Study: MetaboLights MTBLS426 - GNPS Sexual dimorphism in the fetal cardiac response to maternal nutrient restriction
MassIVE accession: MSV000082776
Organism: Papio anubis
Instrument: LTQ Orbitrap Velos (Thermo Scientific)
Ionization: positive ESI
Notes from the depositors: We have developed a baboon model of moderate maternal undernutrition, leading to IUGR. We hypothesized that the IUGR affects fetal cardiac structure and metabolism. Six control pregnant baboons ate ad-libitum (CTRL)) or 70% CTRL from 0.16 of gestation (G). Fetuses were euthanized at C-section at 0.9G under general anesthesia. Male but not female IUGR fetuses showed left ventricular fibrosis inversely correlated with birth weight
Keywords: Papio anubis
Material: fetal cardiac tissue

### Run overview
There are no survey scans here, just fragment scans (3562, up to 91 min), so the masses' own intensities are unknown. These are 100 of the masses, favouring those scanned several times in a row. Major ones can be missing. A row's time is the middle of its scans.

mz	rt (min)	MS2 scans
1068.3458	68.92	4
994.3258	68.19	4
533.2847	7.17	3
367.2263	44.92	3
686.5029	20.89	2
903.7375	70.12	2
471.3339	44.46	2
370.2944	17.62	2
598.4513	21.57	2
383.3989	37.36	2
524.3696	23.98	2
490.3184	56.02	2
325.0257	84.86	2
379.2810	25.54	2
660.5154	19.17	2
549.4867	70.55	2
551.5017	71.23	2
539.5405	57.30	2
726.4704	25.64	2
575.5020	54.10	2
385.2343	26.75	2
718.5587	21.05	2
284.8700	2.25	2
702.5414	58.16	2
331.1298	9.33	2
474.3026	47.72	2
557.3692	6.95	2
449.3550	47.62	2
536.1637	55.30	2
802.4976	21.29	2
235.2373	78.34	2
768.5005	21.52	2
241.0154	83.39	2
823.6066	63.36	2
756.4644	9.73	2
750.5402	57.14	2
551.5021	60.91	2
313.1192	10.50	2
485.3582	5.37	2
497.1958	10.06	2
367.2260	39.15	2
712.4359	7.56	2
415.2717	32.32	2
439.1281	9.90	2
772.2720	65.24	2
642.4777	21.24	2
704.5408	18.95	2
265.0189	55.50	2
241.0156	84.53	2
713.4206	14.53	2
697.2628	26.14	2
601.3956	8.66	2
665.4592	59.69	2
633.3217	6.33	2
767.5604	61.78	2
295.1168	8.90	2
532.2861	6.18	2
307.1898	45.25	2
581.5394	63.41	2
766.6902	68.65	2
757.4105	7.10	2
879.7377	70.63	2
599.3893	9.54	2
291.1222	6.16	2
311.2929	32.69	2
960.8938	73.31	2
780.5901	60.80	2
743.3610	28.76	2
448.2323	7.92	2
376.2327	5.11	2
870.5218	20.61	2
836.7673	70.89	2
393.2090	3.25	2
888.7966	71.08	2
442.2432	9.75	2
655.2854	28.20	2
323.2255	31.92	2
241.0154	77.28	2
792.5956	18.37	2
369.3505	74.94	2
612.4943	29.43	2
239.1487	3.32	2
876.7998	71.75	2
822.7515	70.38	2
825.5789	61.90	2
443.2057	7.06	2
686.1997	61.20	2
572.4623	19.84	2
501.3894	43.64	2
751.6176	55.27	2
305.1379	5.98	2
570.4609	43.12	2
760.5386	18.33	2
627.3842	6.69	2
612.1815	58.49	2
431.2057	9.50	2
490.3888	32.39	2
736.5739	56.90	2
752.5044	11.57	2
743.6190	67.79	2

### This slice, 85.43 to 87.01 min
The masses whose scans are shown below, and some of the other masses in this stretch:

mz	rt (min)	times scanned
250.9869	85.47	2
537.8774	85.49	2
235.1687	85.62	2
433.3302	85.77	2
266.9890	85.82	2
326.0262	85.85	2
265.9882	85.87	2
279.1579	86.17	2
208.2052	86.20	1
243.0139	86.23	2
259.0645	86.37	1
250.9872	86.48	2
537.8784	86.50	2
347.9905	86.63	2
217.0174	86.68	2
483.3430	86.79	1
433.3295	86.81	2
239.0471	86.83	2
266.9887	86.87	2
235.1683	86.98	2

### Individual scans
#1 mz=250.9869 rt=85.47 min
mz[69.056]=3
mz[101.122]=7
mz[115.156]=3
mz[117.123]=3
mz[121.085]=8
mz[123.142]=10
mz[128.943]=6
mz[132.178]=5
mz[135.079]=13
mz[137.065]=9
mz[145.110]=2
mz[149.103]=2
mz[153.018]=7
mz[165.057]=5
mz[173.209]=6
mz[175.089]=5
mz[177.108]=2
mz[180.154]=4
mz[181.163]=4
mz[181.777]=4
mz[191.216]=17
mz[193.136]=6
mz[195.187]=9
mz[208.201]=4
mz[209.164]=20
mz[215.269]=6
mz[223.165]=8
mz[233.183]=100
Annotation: Reads as inorganic or metal-containing ion. A better scan would help confirm this. (p = 0.78)

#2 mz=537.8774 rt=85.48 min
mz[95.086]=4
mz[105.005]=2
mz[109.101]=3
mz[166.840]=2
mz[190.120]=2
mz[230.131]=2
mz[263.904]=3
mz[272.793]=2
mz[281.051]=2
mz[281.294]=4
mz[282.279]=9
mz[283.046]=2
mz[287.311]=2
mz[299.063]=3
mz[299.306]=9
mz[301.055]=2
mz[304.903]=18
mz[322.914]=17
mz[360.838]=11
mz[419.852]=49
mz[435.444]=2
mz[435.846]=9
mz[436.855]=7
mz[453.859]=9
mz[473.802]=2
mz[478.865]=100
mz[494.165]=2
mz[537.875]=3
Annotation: Reads as inorganic or metal-containing ion. (p = 0.80)

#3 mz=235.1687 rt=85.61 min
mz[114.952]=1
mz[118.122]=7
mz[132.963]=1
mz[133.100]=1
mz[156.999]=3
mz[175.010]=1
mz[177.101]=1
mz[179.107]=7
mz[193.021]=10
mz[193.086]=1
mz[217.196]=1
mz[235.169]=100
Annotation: Tentative composition C15H23O2+. This spectrum alone may not be enough to confirm it.

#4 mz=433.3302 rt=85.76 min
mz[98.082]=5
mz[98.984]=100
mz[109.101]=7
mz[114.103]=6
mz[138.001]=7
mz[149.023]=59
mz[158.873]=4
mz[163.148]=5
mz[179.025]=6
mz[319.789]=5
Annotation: Tentative composition C27H45O4+. Much of the strong signal is not assigned to this ion.

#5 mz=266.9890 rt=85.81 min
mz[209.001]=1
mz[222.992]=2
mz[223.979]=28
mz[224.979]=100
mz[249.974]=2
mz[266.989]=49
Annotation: Reads as inorganic or metal-containing ion. (p = 0.80)

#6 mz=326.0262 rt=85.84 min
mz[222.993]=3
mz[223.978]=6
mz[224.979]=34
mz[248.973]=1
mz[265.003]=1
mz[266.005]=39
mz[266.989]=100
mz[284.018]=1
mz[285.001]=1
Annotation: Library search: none. Candidate ion formulas, none certain: C12H12N3O4S2+, score 0.66. The first would be C12H11N3O4S2 as [M+H]+. Assuming C12H12N3O4S2+: assigned ions: 266.989 C10H7N2O3S2+, 266.005 C10H8N3O2S2+, 224.979 C8H5N2O2S2+, 223.978 C4H6N3O4S2+. Mass differences fit C2H4O2 to 266.005.

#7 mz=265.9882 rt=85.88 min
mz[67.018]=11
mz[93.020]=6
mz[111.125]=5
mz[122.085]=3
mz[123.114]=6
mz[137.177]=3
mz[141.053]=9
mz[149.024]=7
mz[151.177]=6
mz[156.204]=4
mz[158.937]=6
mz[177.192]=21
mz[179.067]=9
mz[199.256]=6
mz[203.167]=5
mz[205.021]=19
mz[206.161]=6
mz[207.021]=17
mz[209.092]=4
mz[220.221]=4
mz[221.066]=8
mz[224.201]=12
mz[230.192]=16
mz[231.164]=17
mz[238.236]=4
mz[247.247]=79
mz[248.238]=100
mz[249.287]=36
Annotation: Reads as inorganic or metal-containing ion. A better scan would help confirm this. (p = 0.78)

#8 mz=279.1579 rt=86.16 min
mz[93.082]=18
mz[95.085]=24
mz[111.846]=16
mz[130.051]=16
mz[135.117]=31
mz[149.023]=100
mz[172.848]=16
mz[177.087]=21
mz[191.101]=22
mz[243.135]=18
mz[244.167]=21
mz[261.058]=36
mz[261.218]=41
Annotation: Ion formula C16H23O4+; adduct and structure open.

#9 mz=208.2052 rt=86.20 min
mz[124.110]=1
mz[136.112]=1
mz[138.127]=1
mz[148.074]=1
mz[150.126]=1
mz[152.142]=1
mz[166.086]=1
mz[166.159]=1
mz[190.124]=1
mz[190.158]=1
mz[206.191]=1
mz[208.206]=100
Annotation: Tentative composition C14H26N+.

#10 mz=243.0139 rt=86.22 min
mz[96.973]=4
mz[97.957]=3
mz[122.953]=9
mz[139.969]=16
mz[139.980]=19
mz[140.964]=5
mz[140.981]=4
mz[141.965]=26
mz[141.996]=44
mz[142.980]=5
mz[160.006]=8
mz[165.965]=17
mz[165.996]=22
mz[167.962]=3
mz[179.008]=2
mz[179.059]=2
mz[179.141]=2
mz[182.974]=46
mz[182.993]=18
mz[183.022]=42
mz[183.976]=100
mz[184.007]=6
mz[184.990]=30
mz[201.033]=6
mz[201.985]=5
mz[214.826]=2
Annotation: Reads as inorganic or metal-containing ion. (p = 0.80)

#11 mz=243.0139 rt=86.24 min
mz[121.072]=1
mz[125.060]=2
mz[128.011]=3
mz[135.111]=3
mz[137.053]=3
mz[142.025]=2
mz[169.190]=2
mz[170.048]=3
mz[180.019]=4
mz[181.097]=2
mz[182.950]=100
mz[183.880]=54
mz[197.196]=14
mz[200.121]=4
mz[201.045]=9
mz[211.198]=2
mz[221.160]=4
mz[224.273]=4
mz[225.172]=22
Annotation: Reads as inorganic or metal-containing ion. A better scan would help confirm this. (p = 0.78)

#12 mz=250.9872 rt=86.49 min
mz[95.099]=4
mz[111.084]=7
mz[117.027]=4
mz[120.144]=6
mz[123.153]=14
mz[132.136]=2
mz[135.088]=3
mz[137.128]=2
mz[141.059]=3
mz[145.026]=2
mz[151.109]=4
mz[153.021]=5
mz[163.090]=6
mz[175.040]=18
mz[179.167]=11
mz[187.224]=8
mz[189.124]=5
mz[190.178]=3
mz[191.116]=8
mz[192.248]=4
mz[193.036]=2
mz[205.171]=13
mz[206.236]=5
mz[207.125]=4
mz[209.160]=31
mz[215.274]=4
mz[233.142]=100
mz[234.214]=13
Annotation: Reads as inorganic or metal-containing ion. A better scan would help confirm this. (p = 0.78)

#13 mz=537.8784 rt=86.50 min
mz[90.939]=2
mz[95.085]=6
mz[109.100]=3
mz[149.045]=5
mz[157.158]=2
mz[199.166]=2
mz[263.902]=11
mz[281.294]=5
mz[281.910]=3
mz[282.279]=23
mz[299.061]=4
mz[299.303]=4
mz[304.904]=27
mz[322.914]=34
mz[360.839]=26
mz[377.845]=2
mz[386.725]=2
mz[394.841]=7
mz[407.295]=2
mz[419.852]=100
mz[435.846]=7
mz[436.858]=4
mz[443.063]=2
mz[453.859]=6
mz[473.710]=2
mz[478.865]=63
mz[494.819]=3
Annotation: Reads as inorganic or metal-containing ion. (p = 0.80)

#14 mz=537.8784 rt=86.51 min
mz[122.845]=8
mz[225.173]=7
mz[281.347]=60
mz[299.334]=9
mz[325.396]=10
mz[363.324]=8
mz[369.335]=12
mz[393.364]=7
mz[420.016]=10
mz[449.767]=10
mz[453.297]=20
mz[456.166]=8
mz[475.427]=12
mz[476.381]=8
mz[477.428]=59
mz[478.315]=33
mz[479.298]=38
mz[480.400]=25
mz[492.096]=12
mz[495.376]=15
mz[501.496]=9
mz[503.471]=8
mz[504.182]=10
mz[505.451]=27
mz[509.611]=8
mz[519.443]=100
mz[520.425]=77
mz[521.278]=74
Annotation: Reads as inorganic or metal-containing ion. A better scan would help confirm this. (p = 0.78)

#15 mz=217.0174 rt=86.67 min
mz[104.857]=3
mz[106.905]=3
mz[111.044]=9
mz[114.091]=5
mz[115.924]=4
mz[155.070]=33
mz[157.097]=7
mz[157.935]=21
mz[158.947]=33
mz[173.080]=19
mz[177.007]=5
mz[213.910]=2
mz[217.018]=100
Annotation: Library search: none. No confident formula. Fragments with one fitting formula: 111.044 C6H7O2+.

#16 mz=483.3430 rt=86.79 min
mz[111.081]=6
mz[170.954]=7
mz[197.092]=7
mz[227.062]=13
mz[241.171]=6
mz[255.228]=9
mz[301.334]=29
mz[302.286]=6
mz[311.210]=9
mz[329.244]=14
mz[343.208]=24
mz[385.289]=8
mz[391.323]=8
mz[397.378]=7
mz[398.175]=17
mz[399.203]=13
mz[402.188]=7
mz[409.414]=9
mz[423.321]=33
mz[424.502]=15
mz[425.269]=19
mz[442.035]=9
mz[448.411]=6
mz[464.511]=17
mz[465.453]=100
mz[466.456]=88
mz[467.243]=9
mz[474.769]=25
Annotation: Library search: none. No confident formula. Mass differences fit C2H4O2 to 423.321. Fragments with one fitting formula: 111.081 C7H11O+.

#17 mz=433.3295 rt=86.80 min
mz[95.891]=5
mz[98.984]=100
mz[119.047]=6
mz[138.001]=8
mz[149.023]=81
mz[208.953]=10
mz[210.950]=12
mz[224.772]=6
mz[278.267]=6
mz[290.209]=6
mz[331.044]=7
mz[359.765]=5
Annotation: Tentative composition C27H45O4+.

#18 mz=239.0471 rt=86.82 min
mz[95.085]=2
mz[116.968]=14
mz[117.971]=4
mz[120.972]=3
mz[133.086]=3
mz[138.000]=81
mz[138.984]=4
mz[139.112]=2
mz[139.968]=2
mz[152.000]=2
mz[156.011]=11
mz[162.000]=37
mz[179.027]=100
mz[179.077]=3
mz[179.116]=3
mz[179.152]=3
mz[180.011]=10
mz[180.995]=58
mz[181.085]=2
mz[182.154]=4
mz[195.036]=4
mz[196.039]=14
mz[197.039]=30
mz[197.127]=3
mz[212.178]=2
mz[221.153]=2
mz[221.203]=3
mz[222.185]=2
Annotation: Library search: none. Candidate ion formulas, none certain: C10H11N2O3S+, score 0.09. Mass differences fit C2H4O2 to 179.027.

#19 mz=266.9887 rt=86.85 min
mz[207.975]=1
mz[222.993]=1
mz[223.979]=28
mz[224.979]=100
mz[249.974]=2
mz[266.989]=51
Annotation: Reads as inorganic or metal-containing ion. (p = 0.80)

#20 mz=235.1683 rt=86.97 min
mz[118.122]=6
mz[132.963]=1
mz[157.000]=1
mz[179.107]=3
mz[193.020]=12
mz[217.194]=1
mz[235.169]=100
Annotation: Tentative composition C15H23O2+. This spectrum alone may not be enough to confirm it.

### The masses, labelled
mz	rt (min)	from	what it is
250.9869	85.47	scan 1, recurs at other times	probably an inorganic or metal-containing ion (perhaps background, or a peak's tail)
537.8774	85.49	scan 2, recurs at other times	probably an inorganic or metal-containing ion (perhaps background, or a peak's tail)
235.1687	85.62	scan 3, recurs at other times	tentatively C15H23O2+ (perhaps background, or a peak's tail)
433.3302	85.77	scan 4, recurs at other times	tentatively C27H45O4+ (the spectrum may be mixed) (perhaps background, or a peak's tail)
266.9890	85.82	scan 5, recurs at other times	probably an inorganic or metal-containing ion (perhaps background, or a peak's tail)
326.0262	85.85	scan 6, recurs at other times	unassigned (perhaps background, or a peak's tail)
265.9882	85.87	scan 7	probably an inorganic or metal-containing ion
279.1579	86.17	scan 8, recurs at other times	probably C16H23O4+ (perhaps background, or a peak's tail)
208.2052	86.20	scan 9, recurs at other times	tentatively C14H26N+ (perhaps background, or a peak's tail)
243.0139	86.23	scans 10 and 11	probably an inorganic or metal-containing ion
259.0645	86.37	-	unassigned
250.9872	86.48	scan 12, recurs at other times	probably an inorganic or metal-containing ion (perhaps background, or a peak's tail)
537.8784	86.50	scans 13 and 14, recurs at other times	probably an inorganic or metal-containing ion (perhaps background, or a peak's tail)
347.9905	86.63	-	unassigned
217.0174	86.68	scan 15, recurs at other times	unassigned (perhaps background, or a peak's tail)
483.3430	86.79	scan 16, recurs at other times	unassigned (perhaps background, or a peak's tail)
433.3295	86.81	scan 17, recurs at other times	tentatively C27H45O4+ (perhaps background, or a peak's tail)
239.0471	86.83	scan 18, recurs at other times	unassigned (perhaps background, or a peak's tail)
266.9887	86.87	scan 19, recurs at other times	probably an inorganic or metal-containing ion (perhaps background, or a peak's tail)
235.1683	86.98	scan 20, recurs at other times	tentatively C15H23O2+ (perhaps background, or a peak's tail)